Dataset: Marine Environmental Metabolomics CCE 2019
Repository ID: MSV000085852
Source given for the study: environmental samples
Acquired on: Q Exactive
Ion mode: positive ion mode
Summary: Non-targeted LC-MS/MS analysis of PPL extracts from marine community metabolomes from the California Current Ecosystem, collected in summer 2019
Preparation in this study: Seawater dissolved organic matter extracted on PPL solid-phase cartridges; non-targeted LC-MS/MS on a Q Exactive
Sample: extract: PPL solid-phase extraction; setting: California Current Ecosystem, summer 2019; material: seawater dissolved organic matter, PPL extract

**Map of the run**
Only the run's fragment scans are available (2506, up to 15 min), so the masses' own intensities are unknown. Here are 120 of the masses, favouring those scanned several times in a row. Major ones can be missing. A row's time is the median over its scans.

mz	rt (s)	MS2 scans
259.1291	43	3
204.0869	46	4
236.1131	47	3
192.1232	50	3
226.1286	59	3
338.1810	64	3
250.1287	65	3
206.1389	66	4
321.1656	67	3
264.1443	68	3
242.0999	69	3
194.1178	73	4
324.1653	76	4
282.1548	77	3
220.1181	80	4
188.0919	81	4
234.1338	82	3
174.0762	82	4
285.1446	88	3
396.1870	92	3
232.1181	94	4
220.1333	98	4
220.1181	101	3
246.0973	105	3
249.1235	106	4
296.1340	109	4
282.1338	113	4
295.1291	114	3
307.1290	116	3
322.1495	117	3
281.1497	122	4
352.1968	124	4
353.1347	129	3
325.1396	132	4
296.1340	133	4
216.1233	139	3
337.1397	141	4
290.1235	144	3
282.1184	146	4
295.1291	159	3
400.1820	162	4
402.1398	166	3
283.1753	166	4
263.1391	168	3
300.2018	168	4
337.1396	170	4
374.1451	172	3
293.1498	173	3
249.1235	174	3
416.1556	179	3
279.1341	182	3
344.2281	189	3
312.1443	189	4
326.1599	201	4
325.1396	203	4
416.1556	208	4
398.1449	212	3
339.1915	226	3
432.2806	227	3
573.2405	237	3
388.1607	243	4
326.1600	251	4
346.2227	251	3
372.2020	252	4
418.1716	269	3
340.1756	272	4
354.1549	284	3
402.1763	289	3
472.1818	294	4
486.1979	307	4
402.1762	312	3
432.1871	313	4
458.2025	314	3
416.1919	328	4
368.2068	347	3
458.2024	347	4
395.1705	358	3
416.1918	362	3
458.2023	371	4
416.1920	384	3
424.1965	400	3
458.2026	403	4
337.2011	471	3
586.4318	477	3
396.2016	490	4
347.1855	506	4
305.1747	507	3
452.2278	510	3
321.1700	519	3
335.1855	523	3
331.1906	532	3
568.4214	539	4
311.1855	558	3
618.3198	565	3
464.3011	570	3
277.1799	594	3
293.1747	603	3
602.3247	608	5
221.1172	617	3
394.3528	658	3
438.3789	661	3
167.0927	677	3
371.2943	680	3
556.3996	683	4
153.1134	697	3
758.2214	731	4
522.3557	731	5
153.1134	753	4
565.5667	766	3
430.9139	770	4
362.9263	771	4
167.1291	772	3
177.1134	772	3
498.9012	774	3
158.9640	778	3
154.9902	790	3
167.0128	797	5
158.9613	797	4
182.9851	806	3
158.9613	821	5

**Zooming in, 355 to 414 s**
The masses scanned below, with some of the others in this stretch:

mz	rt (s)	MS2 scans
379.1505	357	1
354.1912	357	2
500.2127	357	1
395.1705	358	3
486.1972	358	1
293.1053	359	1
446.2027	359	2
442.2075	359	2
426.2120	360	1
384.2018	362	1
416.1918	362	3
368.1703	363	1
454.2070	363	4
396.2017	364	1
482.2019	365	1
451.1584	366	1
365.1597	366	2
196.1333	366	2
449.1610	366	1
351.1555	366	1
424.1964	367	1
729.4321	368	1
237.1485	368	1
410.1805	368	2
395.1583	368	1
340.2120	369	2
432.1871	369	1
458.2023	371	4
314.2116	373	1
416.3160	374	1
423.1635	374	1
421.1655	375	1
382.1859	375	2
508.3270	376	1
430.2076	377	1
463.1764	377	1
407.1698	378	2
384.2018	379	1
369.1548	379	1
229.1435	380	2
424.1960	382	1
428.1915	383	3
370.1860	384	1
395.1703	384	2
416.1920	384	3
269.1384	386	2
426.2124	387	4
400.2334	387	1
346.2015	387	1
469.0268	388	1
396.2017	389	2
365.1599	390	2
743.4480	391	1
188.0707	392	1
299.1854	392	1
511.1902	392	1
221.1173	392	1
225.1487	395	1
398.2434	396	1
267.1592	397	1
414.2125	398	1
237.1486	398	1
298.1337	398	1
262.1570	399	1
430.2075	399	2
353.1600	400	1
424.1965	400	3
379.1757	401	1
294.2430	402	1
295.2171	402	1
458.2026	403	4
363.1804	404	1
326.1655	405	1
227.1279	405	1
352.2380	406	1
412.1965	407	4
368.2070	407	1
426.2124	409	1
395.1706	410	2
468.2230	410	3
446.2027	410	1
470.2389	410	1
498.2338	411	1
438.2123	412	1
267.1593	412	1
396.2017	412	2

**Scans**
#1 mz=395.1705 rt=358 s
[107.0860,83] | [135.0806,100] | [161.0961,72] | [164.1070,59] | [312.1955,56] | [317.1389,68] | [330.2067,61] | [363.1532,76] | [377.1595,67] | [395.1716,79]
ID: C20H27O8+; most likely C20H26O8 as [M+H]+. No structure assigned.
Annotated peaks: 107.0860 C8H11+; 135.0806 C9H11O+; 161.0961 C11H13O+; 317.1389 C18H21O5+; 395.1716 C20H27O8+ (precursor)

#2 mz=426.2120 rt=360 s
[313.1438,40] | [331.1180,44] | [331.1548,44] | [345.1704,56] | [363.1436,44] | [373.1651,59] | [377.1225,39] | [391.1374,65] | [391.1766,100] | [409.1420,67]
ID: C21H32NO8+; most likely C21H28O8 as [M+NH4]+. No structure assigned.
Annotated peaks: 313.1438 C19H21O4+; 331.1180 C18H19O6+; 331.1548 C19H23O5+; 345.1704 C20H25O5+; 373.1651 C21H25O6+; 391.1766 C21H27O7+

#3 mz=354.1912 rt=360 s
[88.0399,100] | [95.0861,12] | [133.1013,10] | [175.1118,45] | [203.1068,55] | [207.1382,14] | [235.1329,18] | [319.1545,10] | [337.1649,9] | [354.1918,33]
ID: Ion formula C18H28NO6+; adduct and structure open.
Annotated peaks: 88.0399 C3H6NO2+; 95.0861 C7H11+; 175.1118 C12H15O+; 203.1068 C13H15O2+; 207.1382 C13H19O2+; 235.1329 C14H19O3+; 319.1545 C18H23O5+; 337.1649 C18H25O6+; 354.1918 C18H28NO6+ (precursor)

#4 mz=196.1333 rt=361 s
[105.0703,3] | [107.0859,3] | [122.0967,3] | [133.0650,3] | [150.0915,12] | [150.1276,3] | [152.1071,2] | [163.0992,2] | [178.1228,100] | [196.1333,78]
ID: Ion formula C11H18NO2+; adduct and structure open.
Annotated peaks: 150.0915 C9H12NO+; 178.1228 C11H16NO+; 196.1333 C11H18NO2+ (precursor)

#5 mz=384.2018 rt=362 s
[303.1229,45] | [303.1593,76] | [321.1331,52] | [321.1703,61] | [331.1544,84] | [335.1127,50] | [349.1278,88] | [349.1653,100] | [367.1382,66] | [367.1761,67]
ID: C19H30NO7+; most likely C19H26O7 as [M+NH4]+. No structure assigned.
Annotated peaks: 303.1229 C17H19O5+; 303.1593 C18H23O4+; 321.1703 C18H25O5+; 331.1544 C19H23O5+; 349.1653 C19H25O6+; 367.1761 C19H27O7+

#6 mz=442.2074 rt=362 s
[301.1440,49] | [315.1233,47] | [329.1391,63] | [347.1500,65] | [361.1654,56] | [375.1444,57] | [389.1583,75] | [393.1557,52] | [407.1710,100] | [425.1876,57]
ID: C21H32NO9+; most likely C21H28O9 as [M+NH4]+. No structure assigned.
Annotated peaks: 301.1440 C18H21O4+; 315.1233 C18H19O5+; 329.1391 C19H21O5+; 347.1500 C19H23O6+; 361.1654 C20H25O6+; 375.1444 C20H23O7+; 393.1557 C20H25O8+; 407.1710 C21H27O8+

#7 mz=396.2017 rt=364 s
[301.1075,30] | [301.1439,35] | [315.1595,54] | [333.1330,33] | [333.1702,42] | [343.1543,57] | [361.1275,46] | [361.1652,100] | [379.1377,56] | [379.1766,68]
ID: C20H30NO7+; most likely C20H26O7 as [M+NH4]+. No structure assigned.
Annotated peaks: 301.1075 C17H17O5+; 301.1439 C18H21O4+; 315.1595 C19H23O4+; 333.1702 C19H25O5+; 343.1543 C20H23O5+; 361.1652 C20H25O6+; 379.1766 C20H27O7+

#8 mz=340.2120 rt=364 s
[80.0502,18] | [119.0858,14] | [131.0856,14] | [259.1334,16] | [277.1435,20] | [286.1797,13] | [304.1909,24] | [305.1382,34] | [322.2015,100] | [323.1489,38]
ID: Ion formula C18H30NO5+; adduct and structure open.
Annotated peaks: 80.0502 C5H6N+; 119.0858 C9H11+; 131.0856 C10H11+; 259.1334 C16H19O3+; 277.1435 C16H21O4+; 304.1909 C18H26NO3+; 322.2015 C18H28NO4+

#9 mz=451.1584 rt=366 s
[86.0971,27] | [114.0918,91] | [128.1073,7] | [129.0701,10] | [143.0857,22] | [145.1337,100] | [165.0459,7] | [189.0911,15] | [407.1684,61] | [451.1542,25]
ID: Small ions: 145.1337 C7H17N2O+, 143.0857 C11H11+, 129.0701 C10H9+, 128.1073 C7H14NO+, 114.0918 C6H12NO+, 86.0971 C5H12N+.

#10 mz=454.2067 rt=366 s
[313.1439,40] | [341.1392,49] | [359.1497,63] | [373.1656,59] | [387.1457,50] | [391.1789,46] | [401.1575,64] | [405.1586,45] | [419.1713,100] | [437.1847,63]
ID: C22H32NO9+; most likely C22H28O9 as [M+NH4]+. No structure assigned.
Annotated peaks: 313.1439 C19H21O4+; 341.1392 C20H21O5+; 359.1497 C20H23O6+; 373.1656 C21H25O6+; 387.1457 C21H23O7+; 419.1713 C22H27O8+

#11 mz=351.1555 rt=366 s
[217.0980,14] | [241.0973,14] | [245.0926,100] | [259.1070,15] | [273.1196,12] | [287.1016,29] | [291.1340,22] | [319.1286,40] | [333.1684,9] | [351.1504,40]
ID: C17H23N2O6+; most likely C17H22N2O6 as [M+H]+. No structure assigned.
Annotated peaks: 217.0980 C12H13N2O2+; 241.0973 C14H13N2O2+; 245.0926 C13H13N2O3+; 291.1340 C15H19N2O4+

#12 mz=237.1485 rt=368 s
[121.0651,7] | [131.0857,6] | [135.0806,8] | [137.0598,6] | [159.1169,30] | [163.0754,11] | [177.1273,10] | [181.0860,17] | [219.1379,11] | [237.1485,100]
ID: C14H21O3+; most likely C14H20O3 as [M+H]+. No structure assigned.
Annotated peaks: 121.0651 C8H9O+; 131.0857 C10H11+; 135.0806 C9H11O+; 137.0598 C8H9O2+; 159.1169 C12H15+; 163.0754 C10H11O2+; 177.1273 C12H17O+; 181.0860 C10H13O3+; 219.1379 C14H19O2+; 237.1485 C14H21O3+ (precursor)

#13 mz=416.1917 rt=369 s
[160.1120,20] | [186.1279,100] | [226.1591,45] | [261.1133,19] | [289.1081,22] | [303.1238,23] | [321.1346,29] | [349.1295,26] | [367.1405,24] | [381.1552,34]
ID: Ion formula C19H30NO9+; adduct and structure open.
Annotated peaks: 160.1120 C11H14N+; 186.1279 C13H16N+; 226.1591 C16H20N+; 289.1081 C16H17O5+; 303.1238 C17H19O5+; 321.1346 C17H21O6+; 349.1295 C18H21O7+; 367.1405 C18H23O8+; 381.1552 C19H25O8+

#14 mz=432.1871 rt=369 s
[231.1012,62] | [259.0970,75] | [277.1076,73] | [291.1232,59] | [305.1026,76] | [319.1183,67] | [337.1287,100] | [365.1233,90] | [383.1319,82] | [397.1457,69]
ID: C19H30NO10+; most likely C19H26O10 as [M+NH4]+. No structure assigned.
Annotated peaks: 291.1232 C16H19O5+; 305.1026 C16H17O6+; 319.1183 C17H19O6+; 337.1287 C17H21O7+; 365.1233 C18H21O8+

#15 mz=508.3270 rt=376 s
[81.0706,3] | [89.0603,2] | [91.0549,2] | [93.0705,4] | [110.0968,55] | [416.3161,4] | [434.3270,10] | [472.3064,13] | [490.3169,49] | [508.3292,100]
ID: Ion formula C28H46NO7+; adduct and structure open.
Annotated peaks: 81.0706 C6H9+; 93.0705 C7H9+; 110.0968 C7H12N+; 416.3161 C26H42NO3+; 434.3270 C26H44NO4+; 472.3064 C28H42NO5+; 490.3169 C28H44NO6+; 508.3292 C28H46NO7+ (precursor)

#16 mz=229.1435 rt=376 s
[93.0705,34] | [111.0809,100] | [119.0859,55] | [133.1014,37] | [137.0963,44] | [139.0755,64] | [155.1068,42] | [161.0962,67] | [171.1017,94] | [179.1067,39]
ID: C12H21O4+; most likely C12H20O4 as [M+H]+. No structure assigned.
Annotated peaks: 93.0705 C7H9+; 111.0809 C7H11O+; 119.0859 C9H11+; 137.0963 C9H13O+; 139.0755 C8H11O2+; 155.1068 C9H15O2+; 161.0962 C11H13O+; 171.1017 C9H15O3+; 179.1067 C11H15O2+

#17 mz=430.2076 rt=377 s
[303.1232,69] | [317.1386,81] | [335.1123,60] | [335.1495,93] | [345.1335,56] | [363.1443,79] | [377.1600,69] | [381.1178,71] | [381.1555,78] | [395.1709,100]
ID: C20H32NO9+; most likely C20H28O9 as [M+NH4]+. No structure assigned.
Annotated peaks: 303.1232 C17H19O5+; 317.1386 C18H21O5+; 335.1495 C18H23O6+; 345.1335 C19H21O6+; 363.1443 C19H23O7+; 377.1600 C20H25O7+; 381.1555 C19H25O8+; 395.1709 C20H27O8+

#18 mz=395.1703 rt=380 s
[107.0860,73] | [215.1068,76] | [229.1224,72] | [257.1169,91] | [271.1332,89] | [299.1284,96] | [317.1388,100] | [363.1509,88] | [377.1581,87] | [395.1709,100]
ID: C20H27O8+; most likely C20H26O8 as [M+H]+. No structure assigned.
Annotated peaks: 107.0860 C8H11+; 215.1068 C14H15O2+; 229.1224 C15H17O2+; 271.1332 C17H19O3+; 299.1284 C18H19O4+; 317.1388 C18H21O5+; 395.1709 C20H27O8+ (precursor)

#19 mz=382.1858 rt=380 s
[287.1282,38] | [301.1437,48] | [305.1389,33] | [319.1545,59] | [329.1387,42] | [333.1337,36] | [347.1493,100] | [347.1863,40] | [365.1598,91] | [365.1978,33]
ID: C19H28NO7+; most likely C19H24O7 as [M+NH4]+. No structure assigned.
Annotated peaks: 287.1282 C17H19O4+; 301.1437 C18H21O4+; 305.1389 C17H21O5+; 319.1545 C18H23O5+; 329.1387 C19H21O5+; 333.1337 C18H21O6+; 347.1493 C19H23O6+; 365.1598 C19H25O7+

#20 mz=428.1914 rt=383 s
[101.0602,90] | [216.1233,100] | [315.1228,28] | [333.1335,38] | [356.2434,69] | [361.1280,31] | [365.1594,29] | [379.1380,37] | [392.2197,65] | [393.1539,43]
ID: Ion formula C20H30NO9+; adduct and structure open.
Annotated peaks: 101.0602 C5H9O2+; 216.1233 C10H18NO4+; 315.1228 C18H19O5+; 333.1335 C18H21O6+

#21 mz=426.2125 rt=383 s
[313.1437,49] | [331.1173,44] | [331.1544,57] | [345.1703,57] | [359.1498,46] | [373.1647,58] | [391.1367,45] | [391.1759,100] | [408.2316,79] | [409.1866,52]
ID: C21H32NO8+; most likely C21H28O8 as [M+NH4]+. No structure assigned.
Annotated peaks: 313.1437 C19H21O4+; 331.1544 C19H23O5+; 345.1703 C20H25O5+; 359.1498 C20H23O6+; 391.1759 C21H27O7+; 409.1866 C21H29O8+

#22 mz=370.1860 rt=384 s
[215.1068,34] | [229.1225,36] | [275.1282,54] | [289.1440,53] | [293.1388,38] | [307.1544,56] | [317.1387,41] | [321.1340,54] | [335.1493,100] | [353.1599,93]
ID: C18H28NO7+; most likely C18H24O7 as [M+NH4]+. No structure assigned.
Annotated peaks: 229.1225 C15H17O2+; 275.1282 C16H19O4+; 289.1440 C17H21O4+; 293.1388 C16H21O5+; 307.1544 C17H23O5+; 317.1387 C18H21O5+; 321.1340 C17H21O6+; 335.1493 C18H23O6+; 353.1599 C18H25O7+

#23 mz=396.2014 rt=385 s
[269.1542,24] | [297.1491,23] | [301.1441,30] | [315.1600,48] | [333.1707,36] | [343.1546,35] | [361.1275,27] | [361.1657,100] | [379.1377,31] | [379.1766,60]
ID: C20H30NO7+; most likely C20H26O7 as [M+NH4]+. No structure assigned.
Annotated peaks: 269.1542 C18H21O2+; 297.1491 C19H21O3+; 301.1441 C18H21O4+; 315.1600 C19H23O4+; 333.1707 C19H25O5+; 343.1546 C20H23O5+; 361.1657 C20H25O6+; 379.1766 C20H27O7+

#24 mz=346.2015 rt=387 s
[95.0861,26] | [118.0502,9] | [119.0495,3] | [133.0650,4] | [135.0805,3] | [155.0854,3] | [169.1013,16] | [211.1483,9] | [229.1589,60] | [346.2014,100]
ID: Ion formula C20H28NO4+; adduct and structure open.
Annotated peaks: 95.0861 C7H11+; 118.0502 C4H8NO3+; 119.0495 C8H7O+; 133.0650 C9H9O+; 135.0805 C9H11O+; 155.0854 C12H11+; 169.1013 C13H13+; 211.1483 C16H19+; 229.1589 C16H21O+; 346.2014 C20H28NO4+ (precursor)

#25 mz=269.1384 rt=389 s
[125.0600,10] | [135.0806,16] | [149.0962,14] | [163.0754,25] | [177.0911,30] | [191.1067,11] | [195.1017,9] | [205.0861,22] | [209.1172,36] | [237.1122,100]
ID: C14H21O5+; most likely C14H20O5 as [M+H]+. No structure assigned.
Annotated peaks: 125.0600 C7H9O2+; 135.0806 C9H11O+; 149.0962 C10H13O+; 163.0754 C10H11O2+; 177.0911 C11H13O2+; 191.1067 C12H15O2+; 195.1017 C11H15O3+; 205.0861 C12H13O3+; 209.1172 C12H17O3+; 237.1122 C13H17O4+

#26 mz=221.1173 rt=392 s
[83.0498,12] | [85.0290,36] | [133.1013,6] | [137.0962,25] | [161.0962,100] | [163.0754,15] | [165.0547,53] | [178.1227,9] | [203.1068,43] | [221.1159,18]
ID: Ion formula C13H17O3+; adduct and structure open.
Annotated peaks: 83.0498 C5H7O+; 85.0290 C4H5O2+; 137.0962 C9H13O+; 161.0962 C11H13O+; 163.0754 C10H11O2+; 165.0547 C9H9O3+; 203.1068 C13H15O2+; 221.1159 C13H17O3+ (precursor)

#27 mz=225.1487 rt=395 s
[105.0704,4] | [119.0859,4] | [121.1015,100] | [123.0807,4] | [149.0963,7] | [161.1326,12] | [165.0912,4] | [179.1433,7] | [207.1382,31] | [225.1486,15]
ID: Level 3: related to the [M+H]+ ion of 2-Methyl-3-methoxy-4-phenylbutyric acid, COC(Cc1ccccc1)C(C)C(=O)O, with +CH4 (+16.0313 Da). Ion C13H21O3+, neutral C13H20O3. Treat the relationship as a lead only.
Annotated peaks: 105.0704 C8H9+; 119.0859 C9H11+; 121.1015 C9H13+; 123.0807 C8H11O+; 149.0963 C10H13O+; 161.1326 C12H17+; 165.0912 C10H13O2+; 179.1433 C12H19O+; 207.1382 C13H19O2+; 225.1486 C13H21O3+ (precursor)

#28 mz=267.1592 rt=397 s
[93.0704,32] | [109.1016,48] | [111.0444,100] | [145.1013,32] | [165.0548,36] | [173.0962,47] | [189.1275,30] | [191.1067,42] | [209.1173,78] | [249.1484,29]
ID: C15H23O4+; most likely C15H22O4 as [M+H]+. No structure assigned.
Annotated peaks: 93.0704 C7H9+; 109.1016 C8H13+; 111.0444 C6H7O2+; 165.0548 C9H9O3+; 173.0962 C12H13O+; 189.1275 C13H17O+; 191.1067 C12H15O2+; 209.1173 C12H17O3+; 249.1484 C15H21O3+

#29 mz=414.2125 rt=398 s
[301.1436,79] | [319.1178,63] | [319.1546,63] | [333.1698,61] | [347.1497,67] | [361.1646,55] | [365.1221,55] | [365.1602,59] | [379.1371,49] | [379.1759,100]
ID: C20H32NO8+; most likely C20H28O8 as [M+NH4]+. No structure assigned.
Annotated peaks: 301.1436 C18H21O4+; 319.1178 C17H19O6+; 319.1546 C18H23O5+; 333.1698 C19H25O5+; 347.1497 C19H23O6+; 365.1602 C19H25O7+; 379.1759 C20H27O7+

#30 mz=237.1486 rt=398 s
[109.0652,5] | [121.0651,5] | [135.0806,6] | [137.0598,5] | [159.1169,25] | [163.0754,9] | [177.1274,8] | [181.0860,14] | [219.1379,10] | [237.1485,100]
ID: C14H21O3+; most likely C14H20O3 as [M+H]+. No structure assigned.
Annotated peaks: 109.0652 C7H9O+; 121.0651 C8H9O+; 135.0806 C9H11O+; 137.0598 C8H9O2+; 159.1169 C12H15+; 163.0754 C10H11O2+; 177.1274 C12H17O+; 181.0860 C10H13O3+; 219.1379 C14H19O2+; 237.1485 C14H21O3+ (precursor)

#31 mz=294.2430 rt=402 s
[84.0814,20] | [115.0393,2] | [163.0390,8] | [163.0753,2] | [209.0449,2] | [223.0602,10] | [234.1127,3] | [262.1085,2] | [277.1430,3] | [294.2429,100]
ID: Small ions: 84.0814 C5H10N+.

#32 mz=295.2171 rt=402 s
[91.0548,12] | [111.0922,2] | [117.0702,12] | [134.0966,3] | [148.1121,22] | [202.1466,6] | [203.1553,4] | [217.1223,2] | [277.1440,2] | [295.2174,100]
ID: Ion formula C20H27N2+; adduct and structure open.
Annotated peaks: 91.0548 C7H7+; 111.0922 C6H11N2+; 117.0702 C9H9+; 134.0966 C9H12N+; 148.1121 C10H14N+; 202.1466 C13H18N2+•; 203.1553 C13H19N2+; 295.2174 C20H27N2+ (precursor)

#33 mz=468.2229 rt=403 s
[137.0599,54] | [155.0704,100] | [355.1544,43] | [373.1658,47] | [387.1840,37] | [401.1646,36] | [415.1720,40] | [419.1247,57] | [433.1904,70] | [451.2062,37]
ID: C23H34NO9+; most likely C23H30O9 as [M+NH4]+. No structure assigned.
Annotated peaks: 137.0599 C8H9O2+; 155.0704 C8H11O3+; 355.1544 C21H23O5+; 373.1658 C21H25O6+

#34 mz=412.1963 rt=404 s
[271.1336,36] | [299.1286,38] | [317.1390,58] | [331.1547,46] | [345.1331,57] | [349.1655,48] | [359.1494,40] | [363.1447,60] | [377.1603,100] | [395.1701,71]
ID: C20H30NO8+; most likely C20H26O8 as [M+NH4]+. No structure assigned.
Annotated peaks: 271.1336 C17H19O3+; 299.1286 C18H19O4+; 317.1390 C18H21O5+; 331.1547 C19H23O5+; 349.1655 C19H25O6+; 359.1494 C20H23O6+; 363.1447 C19H23O7+; 377.1603 C20H25O7+

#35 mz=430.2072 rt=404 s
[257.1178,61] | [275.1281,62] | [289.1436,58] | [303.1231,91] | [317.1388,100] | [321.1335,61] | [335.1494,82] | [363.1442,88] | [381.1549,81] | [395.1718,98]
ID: C20H32NO9+; most likely C20H28O9 as [M+NH4]+. No structure assigned.
Annotated peaks: 289.1436 C17H21O4+; 303.1231 C17H19O5+; 317.1388 C18H21O5+; 321.1335 C17H21O6+; 335.1494 C18H23O6+; 363.1442 C19H23O7+; 381.1549 C19H25O8+; 395.1718 C20H27O8+

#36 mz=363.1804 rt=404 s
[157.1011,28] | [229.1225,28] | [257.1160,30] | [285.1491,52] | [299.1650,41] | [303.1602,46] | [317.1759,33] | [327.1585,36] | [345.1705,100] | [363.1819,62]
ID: Ion formula C20H27O6+; adduct and structure open.
Annotated peaks: 157.1011 C12H13+; 229.1225 C15H17O2+; 285.1491 C18H21O3+; 299.1650 C19H23O3+; 303.1602 C18H23O4+; 317.1759 C19H25O4+; 345.1705 C20H25O5+; 363.1819 C20H27O6+ (precursor)

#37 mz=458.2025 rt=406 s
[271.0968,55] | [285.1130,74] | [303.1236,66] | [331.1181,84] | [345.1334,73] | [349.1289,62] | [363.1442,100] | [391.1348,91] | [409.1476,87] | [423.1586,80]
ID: C21H32NO10+; most likely C21H28O10 as [M+NH4]+. No structure assigned.
Annotated peaks: 331.1181 C18H19O6+; 349.1289 C18H21O7+; 363.1442 C19H23O7+

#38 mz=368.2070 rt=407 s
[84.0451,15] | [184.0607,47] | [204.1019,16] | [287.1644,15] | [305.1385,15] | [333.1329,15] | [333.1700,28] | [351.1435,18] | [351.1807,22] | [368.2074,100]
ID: Ion formula C19H30NO6+; adduct and structure open.
Annotated peaks: 184.0607 C8H10NO4+; 204.1019 C12H14NO2+; 287.1644 C18H23O3+; 305.1385 C17H21O5+; 333.1700 C19H25O5+; 351.1807 C19H27O6+; 368.2074 C19H30NO6+ (precursor)

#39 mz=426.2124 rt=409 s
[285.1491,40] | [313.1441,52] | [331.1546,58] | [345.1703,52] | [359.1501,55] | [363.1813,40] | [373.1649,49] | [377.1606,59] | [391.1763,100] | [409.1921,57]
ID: C21H32NO8+; most likely C21H28O8 as [M+NH4]+. No structure assigned.
Annotated peaks: 285.1491 C18H21O3+; 313.1441 C19H21O4+; 331.1546 C19H23O5+; 345.1703 C20H25O5+; 359.1501 C20H23O6+; 363.1813 C20H27O6+; 373.1649 C21H25O6+; 377.1606 C20H25O7+; 391.1763 C21H27O7+

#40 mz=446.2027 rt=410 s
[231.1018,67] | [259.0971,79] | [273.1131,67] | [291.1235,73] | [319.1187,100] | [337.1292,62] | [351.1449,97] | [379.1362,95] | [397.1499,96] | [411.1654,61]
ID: C20H32NO10+; most likely C20H28O10 as [M+NH4]+. No structure assigned.
Annotated peaks: 231.1018 C14H15O3+; 319.1187 C17H19O6+; 337.1292 C17H21O7+; 351.1449 C18H23O7+; 397.1499 C19H25O9+; 411.1654 C20H27O9+

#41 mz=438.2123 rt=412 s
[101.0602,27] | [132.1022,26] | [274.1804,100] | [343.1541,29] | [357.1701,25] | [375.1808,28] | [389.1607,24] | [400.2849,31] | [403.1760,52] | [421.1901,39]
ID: Ion formula C22H32NO8+; adduct and structure open.
Annotated peaks: 101.0602 C5H9O2+; 274.1804 C17H24NO2+; 343.1541 C20H23O5+; 357.1701 C21H25O5+; 375.1808 C21H27O6+; 389.1607 C21H25O7+; 403.1760 C22H27O7+

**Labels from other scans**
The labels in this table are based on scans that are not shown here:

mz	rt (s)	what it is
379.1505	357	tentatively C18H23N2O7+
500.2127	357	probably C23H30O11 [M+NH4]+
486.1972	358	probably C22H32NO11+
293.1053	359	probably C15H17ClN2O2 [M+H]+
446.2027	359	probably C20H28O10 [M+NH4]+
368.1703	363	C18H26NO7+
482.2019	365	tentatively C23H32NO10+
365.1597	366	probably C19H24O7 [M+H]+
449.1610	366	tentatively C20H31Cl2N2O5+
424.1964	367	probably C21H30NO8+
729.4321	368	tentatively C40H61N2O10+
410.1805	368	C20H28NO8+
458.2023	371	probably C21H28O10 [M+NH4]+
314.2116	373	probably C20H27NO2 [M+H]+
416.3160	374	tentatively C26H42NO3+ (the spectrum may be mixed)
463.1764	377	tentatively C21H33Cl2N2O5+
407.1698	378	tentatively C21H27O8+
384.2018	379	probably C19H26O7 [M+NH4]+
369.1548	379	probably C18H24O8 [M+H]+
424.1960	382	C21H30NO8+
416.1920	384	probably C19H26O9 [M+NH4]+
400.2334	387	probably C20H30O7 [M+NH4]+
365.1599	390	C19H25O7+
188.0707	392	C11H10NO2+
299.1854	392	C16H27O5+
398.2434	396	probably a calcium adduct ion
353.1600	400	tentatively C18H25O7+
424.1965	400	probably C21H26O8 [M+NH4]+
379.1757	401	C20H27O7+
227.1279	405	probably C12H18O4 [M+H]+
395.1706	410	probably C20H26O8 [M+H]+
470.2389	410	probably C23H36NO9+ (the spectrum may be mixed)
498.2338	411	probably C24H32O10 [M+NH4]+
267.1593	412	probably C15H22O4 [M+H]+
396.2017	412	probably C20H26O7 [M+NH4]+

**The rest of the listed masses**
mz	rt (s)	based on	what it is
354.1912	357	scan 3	C18H28NO6+
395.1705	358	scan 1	probably C20H26O8 [M+H]+
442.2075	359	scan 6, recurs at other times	probably C21H28O9 [M+NH4]+ (perhaps background, or a peak's tail)
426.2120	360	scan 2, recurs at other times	probably C21H28O8 [M+NH4]+ (perhaps background, or a peak's tail)
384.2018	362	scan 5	probably C19H26O7 [M+NH4]+
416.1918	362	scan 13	C19H30NO9+
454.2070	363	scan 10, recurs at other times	probably C22H28O9 [M+NH4]+ (perhaps background, or a peak's tail)
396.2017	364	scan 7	probably C20H26O7 [M+NH4]+
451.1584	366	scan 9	no label
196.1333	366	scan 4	C11H18NO2+
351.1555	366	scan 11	probably C17H22N2O6 [M+H]+
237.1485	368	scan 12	probably C14H20O3 [M+H]+
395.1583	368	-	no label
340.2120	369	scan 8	C18H30NO5+
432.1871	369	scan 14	probably C19H26O10 [M+NH4]+
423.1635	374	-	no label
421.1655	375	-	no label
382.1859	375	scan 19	probably C19H24O7 [M+NH4]+
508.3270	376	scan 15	C28H46NO7+
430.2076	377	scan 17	probably C20H28O9 [M+NH4]+
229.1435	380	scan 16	probably C12H20O4 [M+H]+
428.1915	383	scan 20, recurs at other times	C20H30NO9+ (perhaps background, or a peak's tail)
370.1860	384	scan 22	probably C18H24O7 [M+NH4]+
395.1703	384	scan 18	probably C20H26O8 [M+H]+
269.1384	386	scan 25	probably C14H20O5 [M+H]+
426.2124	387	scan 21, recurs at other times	probably C21H28O8 [M+NH4]+ (perhaps background, or a peak's tail)
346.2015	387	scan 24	C20H28NO4+
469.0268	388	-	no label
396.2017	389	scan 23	probably C20H26O7 [M+NH4]+
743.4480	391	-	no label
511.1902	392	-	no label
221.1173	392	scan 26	C13H17O3+
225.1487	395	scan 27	probably C13H20O3 [M+H]+
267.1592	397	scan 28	probably C15H22O4 [M+H]+
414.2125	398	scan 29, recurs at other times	probably C20H28O8 [M+NH4]+ (perhaps background, or a peak's tail)
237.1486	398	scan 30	probably C14H20O3 [M+H]+
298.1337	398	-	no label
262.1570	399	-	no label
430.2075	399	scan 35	probably C20H28O9 [M+NH4]+
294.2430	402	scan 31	no label
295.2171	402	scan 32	C20H27N2+
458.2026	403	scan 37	probably C21H28O10 [M+NH4]+
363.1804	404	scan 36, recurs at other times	C20H27O6+ (perhaps background, or a peak's tail)
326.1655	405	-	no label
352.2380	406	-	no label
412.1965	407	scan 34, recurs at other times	probably C20H26O8 [M+NH4]+ (perhaps background, or a peak's tail)
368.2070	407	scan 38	C19H30NO6+
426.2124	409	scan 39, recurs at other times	probably C21H28O8 [M+NH4]+ (perhaps background, or a peak's tail)
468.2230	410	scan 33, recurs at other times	probably C23H30O9 [M+NH4]+ (perhaps background, or a peak's tail)
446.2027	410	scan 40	probably C20H28O10 [M+NH4]+
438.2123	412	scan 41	C22H32NO8+